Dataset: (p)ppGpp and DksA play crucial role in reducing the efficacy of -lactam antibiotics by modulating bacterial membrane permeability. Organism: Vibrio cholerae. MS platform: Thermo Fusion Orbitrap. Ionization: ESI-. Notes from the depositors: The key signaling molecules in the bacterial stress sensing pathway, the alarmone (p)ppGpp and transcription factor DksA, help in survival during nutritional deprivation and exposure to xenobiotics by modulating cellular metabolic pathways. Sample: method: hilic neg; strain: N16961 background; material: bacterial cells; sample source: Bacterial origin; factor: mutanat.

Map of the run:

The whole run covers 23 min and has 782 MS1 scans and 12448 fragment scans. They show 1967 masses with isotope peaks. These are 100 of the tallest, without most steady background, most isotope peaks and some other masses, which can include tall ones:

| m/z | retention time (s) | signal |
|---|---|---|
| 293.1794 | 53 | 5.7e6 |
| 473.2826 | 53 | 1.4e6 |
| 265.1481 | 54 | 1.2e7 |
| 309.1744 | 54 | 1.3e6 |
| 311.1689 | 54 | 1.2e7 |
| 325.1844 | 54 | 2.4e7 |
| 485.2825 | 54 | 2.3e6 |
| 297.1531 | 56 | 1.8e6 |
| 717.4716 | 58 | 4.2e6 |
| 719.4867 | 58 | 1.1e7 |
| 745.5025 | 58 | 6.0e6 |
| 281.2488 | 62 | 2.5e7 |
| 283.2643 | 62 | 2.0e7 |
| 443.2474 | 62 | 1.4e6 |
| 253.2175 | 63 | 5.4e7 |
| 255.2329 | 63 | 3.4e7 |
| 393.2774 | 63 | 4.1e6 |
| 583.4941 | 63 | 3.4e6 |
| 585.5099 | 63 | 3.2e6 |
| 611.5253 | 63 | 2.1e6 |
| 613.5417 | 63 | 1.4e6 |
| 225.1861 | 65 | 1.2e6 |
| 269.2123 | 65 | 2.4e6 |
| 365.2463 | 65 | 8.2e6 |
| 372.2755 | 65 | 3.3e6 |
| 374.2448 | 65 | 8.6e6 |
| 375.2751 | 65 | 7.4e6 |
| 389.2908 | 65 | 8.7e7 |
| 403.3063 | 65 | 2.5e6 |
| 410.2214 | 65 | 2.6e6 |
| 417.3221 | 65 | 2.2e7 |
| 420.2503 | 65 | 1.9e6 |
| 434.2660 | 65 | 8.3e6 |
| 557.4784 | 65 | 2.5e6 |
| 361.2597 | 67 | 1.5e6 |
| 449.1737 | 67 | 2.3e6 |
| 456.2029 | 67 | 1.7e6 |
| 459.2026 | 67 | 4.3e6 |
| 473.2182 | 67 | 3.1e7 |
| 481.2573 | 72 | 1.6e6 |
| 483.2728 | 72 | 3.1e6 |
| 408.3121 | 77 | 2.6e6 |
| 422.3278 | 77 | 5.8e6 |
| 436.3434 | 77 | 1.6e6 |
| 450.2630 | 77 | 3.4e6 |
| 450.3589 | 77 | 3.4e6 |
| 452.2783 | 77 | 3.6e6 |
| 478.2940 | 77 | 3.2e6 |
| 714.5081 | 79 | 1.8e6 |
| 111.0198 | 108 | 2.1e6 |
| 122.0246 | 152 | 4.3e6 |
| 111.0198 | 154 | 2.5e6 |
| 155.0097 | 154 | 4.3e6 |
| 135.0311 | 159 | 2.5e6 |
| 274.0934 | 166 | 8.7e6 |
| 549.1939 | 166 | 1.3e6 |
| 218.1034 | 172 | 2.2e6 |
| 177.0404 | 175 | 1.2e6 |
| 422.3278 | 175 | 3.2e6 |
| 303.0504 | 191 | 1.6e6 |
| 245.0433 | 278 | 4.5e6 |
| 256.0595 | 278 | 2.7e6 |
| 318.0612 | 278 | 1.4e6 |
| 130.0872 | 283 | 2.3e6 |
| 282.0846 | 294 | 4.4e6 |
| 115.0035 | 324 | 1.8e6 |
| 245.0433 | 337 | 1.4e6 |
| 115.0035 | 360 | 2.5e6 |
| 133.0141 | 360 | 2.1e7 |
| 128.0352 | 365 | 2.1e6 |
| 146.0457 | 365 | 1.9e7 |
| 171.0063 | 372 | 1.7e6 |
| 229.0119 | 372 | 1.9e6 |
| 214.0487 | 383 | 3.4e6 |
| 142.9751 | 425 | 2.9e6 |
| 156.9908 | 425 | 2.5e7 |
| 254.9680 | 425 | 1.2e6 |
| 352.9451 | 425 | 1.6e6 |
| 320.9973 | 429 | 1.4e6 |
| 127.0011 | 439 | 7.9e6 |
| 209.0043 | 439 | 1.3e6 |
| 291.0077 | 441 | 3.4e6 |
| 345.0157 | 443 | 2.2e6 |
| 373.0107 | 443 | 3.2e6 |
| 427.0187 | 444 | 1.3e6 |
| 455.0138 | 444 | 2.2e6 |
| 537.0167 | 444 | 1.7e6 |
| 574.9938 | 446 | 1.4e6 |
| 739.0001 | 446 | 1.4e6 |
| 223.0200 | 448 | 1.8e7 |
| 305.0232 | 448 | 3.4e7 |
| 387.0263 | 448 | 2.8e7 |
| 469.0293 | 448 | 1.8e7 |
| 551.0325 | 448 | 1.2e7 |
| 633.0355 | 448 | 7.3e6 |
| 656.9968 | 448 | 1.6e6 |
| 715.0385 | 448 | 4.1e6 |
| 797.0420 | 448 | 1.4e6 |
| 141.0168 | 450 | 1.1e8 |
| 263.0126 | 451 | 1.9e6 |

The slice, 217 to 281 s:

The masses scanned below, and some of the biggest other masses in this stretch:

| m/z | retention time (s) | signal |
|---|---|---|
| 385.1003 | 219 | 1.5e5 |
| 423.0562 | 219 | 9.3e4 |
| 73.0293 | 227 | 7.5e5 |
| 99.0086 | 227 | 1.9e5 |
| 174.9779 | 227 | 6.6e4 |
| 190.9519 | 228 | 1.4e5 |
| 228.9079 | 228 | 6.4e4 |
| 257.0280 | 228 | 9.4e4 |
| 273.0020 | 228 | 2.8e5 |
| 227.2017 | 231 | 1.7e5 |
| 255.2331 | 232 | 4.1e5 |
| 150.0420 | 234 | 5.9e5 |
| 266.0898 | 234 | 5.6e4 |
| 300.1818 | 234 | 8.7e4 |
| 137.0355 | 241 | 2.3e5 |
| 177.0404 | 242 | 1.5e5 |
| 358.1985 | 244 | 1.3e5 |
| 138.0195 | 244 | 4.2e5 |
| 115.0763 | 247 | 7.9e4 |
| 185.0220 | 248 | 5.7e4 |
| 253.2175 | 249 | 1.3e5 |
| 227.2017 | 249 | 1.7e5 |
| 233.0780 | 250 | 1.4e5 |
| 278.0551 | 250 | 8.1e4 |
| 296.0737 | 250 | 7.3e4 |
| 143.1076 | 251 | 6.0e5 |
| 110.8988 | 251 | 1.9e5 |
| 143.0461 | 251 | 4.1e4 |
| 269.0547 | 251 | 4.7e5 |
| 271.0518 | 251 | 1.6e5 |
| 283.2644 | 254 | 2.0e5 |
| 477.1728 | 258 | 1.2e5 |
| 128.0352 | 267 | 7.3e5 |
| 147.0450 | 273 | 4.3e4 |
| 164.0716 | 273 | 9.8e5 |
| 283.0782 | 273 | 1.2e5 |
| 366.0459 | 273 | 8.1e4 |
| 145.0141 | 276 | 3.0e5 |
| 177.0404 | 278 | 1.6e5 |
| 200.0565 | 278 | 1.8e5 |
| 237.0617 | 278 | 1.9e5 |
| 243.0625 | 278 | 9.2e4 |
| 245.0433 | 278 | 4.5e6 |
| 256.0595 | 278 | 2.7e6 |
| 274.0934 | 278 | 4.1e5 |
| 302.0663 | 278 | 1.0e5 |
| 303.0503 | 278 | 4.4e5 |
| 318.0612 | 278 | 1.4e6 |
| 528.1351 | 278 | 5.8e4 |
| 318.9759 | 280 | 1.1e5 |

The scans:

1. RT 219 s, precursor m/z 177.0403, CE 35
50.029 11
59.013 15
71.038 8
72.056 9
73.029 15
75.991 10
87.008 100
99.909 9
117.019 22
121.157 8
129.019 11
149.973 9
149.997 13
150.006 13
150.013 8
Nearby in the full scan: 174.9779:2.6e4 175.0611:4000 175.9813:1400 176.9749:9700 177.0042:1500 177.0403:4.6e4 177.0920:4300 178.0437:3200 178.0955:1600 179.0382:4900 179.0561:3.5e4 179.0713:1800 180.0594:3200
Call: The ion is C6H9O6-. A better scan would help confirm this. (p = 0.98).
Peak assignments: 59.013 C2H3O2- (loss of C4H6O4); 73.029 C3H5O2- (loss of C3H4O4); 87.008 C3H3O3- (loss of C3H6O3); 117.019 C4H5O4- (loss of C2H4O2); 129.019 C5H5O4- (loss of CH4O2)

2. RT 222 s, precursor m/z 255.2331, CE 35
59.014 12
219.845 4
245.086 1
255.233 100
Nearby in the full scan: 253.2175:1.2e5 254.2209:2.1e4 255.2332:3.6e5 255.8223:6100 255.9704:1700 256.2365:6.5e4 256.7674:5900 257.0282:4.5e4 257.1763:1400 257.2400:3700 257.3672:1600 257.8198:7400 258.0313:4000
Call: Ion C16H31O2-, likely [M-H]- of C16H32O2; structure open. (p = 0.73).
Peak assignments: 59.014 C2H3O2- (loss of C14H28); 255.233 C16H31O2- precursor
Candidates for C16H32O2 [M-H]-, with the chance of each: tetradecan-2-yl acetate, CCCCCCCCCCCCC(C)OC(C)=O (0.09); Tetradecyl acetate, CCCCCCCCCCCCCCOC(C)=O (0.07); tetradecan-6-yl acetate, CCCCCCCCC(CCCCC)OC(C)=O (0.07); tetradecan-7-yl acetate, CCCCCCCC(CCCCCC)OC(C)=O (0.06); something else (0.71)

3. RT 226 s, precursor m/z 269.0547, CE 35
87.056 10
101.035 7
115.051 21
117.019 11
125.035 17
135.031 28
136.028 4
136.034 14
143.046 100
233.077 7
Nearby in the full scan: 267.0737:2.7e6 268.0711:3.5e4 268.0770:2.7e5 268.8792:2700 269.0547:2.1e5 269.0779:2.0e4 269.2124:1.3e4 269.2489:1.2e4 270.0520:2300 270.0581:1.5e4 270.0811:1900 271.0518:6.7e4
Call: Ion C8H14ClN2O6-, likely [M+Cl]- of C8H14N2O6; structure open. A better scan would help confirm this. (p = 0.89).
Peak assignments: 87.056 C3H7N2O- (loss of C5H7ClO5); 101.035 C3H5N2O2- (loss of C5H9ClO4); 115.051 C4H7N2O2- (loss of C4H7ClO4); 117.019 C4H5O4- (loss of C4H9ClN2O2); 125.035 C5H5N2O2-; 143.046 C5H7N2O3- (loss of C3H7ClO3); 233.077 C8H13N2O6- (loss of HCl)
Candidates for C8H14N2O6 [M+Cl]-, with the chance of each: O=CNCC(=O)NC1OC(CO)C(O)C1O (0.22); O=CNCC(=O)NC1OCC(O)C(O)C1O (in silico) (0.09); NC(=O)CN(C=O)C1OC(CO)C(O)C1O (0.05); something else (0.64)

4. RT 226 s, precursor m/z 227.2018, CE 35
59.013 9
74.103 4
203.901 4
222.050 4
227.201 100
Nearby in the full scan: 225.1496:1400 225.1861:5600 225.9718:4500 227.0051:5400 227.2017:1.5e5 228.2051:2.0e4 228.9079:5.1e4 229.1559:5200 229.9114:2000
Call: The ion is C14H27O2-.

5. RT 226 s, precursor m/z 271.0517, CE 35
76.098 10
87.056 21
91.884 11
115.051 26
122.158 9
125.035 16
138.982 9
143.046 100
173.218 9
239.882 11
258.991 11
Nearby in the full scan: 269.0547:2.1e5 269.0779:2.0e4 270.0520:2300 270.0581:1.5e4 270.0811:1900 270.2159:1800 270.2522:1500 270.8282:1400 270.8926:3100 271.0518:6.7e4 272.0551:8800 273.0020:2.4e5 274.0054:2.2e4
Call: Ion C8H14ClN2O6-, likely [M+Cl]- of C8H14N2O6; structure open. What was isolated is the M+2 isotope of that ion. (p = 0.88)

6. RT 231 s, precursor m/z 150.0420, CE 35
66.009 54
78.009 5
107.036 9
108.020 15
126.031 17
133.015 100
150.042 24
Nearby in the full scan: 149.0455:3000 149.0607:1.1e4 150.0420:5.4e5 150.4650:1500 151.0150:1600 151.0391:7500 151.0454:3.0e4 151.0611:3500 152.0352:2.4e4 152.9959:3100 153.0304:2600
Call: Level 2: guanine | C5H5N5O | [M-H]- | Nc1nc2nc[nH]c2c(=O)[nH]1.
Peak assignments: 78.009 C3N3- (loss of C2H4N2O); 107.036 C4H3N4- (loss of HNCO); 108.020 C4H2N3O- (loss of CH2N2); 150.042 C5H4N5O- precursor

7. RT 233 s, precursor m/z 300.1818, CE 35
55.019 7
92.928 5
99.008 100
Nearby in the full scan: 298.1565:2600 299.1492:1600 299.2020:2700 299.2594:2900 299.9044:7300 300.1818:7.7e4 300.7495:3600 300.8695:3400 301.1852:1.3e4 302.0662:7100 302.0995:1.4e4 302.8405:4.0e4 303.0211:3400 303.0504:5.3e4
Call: Ion C15H26NO5-, likely [M-H]- of C15H27NO5; structure open. (p = 0.96).
Peak assignments: 55.019 C3H3O-; 99.008 C4H3O3-

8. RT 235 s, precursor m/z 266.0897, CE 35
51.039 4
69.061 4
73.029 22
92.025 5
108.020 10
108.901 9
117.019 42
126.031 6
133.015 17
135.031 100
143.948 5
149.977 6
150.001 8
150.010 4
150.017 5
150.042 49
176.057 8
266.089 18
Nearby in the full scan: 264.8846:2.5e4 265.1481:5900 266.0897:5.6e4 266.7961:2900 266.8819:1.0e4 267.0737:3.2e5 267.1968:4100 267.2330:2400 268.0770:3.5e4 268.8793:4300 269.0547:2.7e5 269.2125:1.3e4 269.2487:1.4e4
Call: Ion C10H12N5O4-, likely [M-H]- of C10H13N5O4; structure open. (p = 0.96). Class: Purine nucleosides.
Peak assignments: 73.029 C3H5O2- (loss of C7H7N5O2); 92.025 C4H2N3- (loss of C6H10N2O4); 108.020 C4H2N3O- (loss of C6H10N2O3); 117.019 C4H5O4- (loss of C6H7N5); 126.031 C4H4N3O2- (loss of C6H8N2O2); 135.031 C5H3N4O- (loss of C5H9NO3); 150.042 C5H4N5O- (loss of C5H8O3); 176.057 C7H6N5O- (loss of C3H6O3); 266.089 C10H12N5O4- precursor
Candidates for C10H13N5O4 [M-H]-, with the chance of each: 2'-Deoxyguanosine, N=c1nc(O)c2ncn(C3CC(O)C(CO)O3)c2[nH]1 (0.08); NC1C(O)C(CO)OC1n1cnc2c(=O)[nH]cnc21 (0.05); Nc1nc2c(ncn2CC2(CO)OC2CO)c(=O)[nH]1 (0.04); something else (0.83)

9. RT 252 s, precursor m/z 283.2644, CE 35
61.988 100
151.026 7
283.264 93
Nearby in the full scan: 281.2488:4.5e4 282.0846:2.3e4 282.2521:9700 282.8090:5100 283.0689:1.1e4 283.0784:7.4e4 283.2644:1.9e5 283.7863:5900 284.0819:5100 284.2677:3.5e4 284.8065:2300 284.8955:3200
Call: Tentative composition C18H35O2-. Much of the strong signal is not assigned to this ion.

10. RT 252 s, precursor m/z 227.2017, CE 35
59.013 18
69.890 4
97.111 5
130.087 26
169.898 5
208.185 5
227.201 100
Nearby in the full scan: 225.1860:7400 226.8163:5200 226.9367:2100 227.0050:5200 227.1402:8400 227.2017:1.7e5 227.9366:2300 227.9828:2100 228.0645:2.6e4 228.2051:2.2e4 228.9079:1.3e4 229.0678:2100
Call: The ion is C14H27O2-.

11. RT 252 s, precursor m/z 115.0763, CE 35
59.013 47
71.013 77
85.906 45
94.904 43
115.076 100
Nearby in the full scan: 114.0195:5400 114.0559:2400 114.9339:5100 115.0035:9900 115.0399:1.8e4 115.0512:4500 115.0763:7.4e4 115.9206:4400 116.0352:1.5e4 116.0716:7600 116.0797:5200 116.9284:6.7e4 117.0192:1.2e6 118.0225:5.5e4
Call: Ion C6H11O2-, likely [M-H]- of C6H12O2; structure open. (p = 0.85).
Peak assignments: 59.013 C2H3O2- (loss of C4H8); 71.013 C3H3O2- (loss of C3H8); 115.076 C6H11O2- precursor

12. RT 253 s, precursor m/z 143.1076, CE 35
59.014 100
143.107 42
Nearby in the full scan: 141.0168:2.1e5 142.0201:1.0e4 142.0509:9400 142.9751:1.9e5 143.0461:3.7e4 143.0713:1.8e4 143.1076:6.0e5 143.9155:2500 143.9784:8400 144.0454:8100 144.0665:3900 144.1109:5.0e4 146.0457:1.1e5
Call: Ion C8H15O2-, likely [M-H]- of C8H16O2; structure open. (p = 0.76).
Peak assignments: 59.014 C2H3O2- (loss of C6H12); 143.107 C8H15O2- precursor
Candidates for C8H16O2 [M-H]-, with the chance of each: Hexyl acetate, CCCCCCOC(C)=O (0.25); something else (0.75)

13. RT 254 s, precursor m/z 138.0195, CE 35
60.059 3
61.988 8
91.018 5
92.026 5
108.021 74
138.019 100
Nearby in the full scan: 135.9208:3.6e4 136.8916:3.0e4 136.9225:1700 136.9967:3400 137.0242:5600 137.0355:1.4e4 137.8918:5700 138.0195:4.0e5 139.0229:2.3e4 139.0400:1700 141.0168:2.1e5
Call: The ion is C6H4NO3-.

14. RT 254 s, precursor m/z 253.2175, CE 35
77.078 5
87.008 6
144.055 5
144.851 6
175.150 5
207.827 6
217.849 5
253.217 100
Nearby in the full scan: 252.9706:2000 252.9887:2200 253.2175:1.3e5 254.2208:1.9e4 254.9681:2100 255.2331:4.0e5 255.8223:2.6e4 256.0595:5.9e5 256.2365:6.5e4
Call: Tentative composition C16H29O2-.

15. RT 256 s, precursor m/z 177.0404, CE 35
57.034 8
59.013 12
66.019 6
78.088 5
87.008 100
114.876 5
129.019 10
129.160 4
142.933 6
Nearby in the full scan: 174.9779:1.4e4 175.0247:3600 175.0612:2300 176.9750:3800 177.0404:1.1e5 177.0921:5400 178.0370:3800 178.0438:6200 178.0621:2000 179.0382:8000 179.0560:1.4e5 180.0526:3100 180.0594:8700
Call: [M-H]- of C6H10O6; best candidate, uncertain: 2-keto-3-deoxy-d-gluconic acid, O=C(O)C(=O)CC(O)C(O)CO. (p = 0.65).
Peak assignments: 57.034 C3H5O- (loss of C3H4O5); 59.013 C2H3O2- (loss of C4H6O4); 87.008 C3H3O3- (loss of C3H6O3); 129.019 C5H5O4- (loss of CH4O2)
Candidates for C6H10O6 [M-H]-, with the chance of each: 2-keto-3-deoxy-d-gluconic acid, O=C(O)C(=O)CC(O)C(O)CO (0.65); 2,4-dihydroxy-5-(hydroxymethyl)oxolane-2-carboxylic acid, O=C(O)C1(O)CC(O)C(CO)O1 (0.04); something else (0.31)

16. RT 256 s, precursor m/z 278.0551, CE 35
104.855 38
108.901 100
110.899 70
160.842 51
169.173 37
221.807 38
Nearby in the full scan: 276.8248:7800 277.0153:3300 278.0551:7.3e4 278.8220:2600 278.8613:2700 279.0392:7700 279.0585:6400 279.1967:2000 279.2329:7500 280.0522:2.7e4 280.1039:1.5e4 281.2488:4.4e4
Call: Tentative composition C8H13N3O6P-. Much of the strong signal is not assigned to this ion.

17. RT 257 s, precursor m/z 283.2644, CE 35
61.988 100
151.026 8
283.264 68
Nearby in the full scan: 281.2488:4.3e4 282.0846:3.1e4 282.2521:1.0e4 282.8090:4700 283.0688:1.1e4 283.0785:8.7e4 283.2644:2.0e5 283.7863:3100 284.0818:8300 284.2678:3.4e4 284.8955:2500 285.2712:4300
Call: The ion is C18H35O2-. Much of the strong signal is not assigned to this ion.

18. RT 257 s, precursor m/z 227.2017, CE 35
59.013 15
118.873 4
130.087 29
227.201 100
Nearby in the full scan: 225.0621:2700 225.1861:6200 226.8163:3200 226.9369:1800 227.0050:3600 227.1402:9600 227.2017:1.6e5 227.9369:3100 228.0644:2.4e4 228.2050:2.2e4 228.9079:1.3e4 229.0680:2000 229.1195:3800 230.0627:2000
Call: Tentative composition C14H27O2-.

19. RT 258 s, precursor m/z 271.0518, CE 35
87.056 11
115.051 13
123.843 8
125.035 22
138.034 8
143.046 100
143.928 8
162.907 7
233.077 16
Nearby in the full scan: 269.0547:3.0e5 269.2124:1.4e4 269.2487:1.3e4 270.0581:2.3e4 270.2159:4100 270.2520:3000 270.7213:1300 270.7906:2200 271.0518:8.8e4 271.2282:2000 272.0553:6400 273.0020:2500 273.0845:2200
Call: Ion C8H14ClN2O6-, likely [M+Cl]- of C8H14N2O6; structure open. What was isolated is the M+2 isotope of that ion. (p = 0.89)

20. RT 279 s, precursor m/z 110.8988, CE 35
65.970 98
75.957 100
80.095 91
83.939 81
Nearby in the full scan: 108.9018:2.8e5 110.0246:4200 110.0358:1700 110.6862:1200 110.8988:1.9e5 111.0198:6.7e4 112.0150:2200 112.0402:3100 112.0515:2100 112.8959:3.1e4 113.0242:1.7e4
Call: Reads as inorganic or metal-containing ion. (p = 0.65)

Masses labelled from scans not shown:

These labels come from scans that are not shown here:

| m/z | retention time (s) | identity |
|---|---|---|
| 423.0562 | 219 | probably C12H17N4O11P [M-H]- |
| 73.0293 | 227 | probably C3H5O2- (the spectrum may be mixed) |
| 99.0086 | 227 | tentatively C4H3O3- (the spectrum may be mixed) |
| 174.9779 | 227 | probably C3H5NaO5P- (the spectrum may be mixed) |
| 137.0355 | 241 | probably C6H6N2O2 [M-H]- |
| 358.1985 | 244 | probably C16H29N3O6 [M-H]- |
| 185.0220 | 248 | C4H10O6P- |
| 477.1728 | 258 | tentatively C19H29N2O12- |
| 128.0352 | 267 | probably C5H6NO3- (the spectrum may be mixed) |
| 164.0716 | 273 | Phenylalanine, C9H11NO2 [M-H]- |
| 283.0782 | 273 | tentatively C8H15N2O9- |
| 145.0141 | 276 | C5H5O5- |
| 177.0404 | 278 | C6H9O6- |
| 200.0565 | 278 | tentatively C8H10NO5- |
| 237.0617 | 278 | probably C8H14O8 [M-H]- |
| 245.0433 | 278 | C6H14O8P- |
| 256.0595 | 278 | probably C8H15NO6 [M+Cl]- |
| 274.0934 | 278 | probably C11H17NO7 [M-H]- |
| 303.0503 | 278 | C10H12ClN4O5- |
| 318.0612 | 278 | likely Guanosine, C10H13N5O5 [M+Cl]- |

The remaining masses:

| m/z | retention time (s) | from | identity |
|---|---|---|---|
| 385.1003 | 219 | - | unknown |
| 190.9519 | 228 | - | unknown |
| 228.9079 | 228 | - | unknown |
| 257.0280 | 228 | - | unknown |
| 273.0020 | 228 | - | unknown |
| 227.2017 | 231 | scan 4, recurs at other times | probably C14H27O2- (perhaps background, or a peak's tail) |
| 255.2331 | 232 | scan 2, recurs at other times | probably C16H32O2 [M-H]- (perhaps background, or a peak's tail) |
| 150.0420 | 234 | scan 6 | putatively guanine, C5H5N5O [M-H]- |
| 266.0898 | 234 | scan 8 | probably C10H13N5O4 [M-H]- |
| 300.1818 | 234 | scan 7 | probably C15H27NO5 [M-H]- |
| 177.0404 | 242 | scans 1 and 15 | tentatively 2-keto-3-deoxy-d-gluconic acid, C6H10O6 [M-H]- |
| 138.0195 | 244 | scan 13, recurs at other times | probably C6H4NO3- (perhaps background, or a peak's tail) |
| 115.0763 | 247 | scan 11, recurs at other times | probably C6H12O2 [M-H]- (perhaps background, or a peak's tail) |
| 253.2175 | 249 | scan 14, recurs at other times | tentatively C16H29O2- (perhaps background, or a peak's tail) |
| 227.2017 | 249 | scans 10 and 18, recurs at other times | probably C14H27O2- (perhaps background, or a peak's tail) |
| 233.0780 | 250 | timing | probably [M-H]- of the molecule that gives 269.0547 (C8H14N2O6) |
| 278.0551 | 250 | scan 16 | tentatively C8H13N3O6P- (the spectrum may be mixed) |
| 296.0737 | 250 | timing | probably [M+NO3]- of the molecule that gives 269.0547 (C8H14N2O6) |
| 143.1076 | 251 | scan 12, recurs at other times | probably C8H16O2 [M-H]- (perhaps background, or a peak's tail) |
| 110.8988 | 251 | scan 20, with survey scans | probably an isotope peak of 108.9018 |
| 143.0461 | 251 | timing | probably an in-source fragment of the molecule that gives 269.0547 (C8H14N2O6) |
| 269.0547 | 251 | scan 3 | probably C8H14N2O6 [M+Cl]- |
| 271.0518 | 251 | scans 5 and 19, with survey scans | probably an isotope peak of 269.0547 |
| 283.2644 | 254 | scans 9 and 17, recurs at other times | tentatively C18H35O2- (the spectrum may be mixed) (perhaps background, or a peak's tail) |
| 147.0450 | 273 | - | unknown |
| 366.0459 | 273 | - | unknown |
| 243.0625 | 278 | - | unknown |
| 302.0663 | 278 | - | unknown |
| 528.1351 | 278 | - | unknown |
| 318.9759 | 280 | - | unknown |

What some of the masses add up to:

- At 251 s, 4 masses probably come from one molecule, C8H14N2O6: 269.0547 [M+Cl]-, 233.0780 [M-H]-, 296.0737 [M+NO3]- and 143.0461 fragment.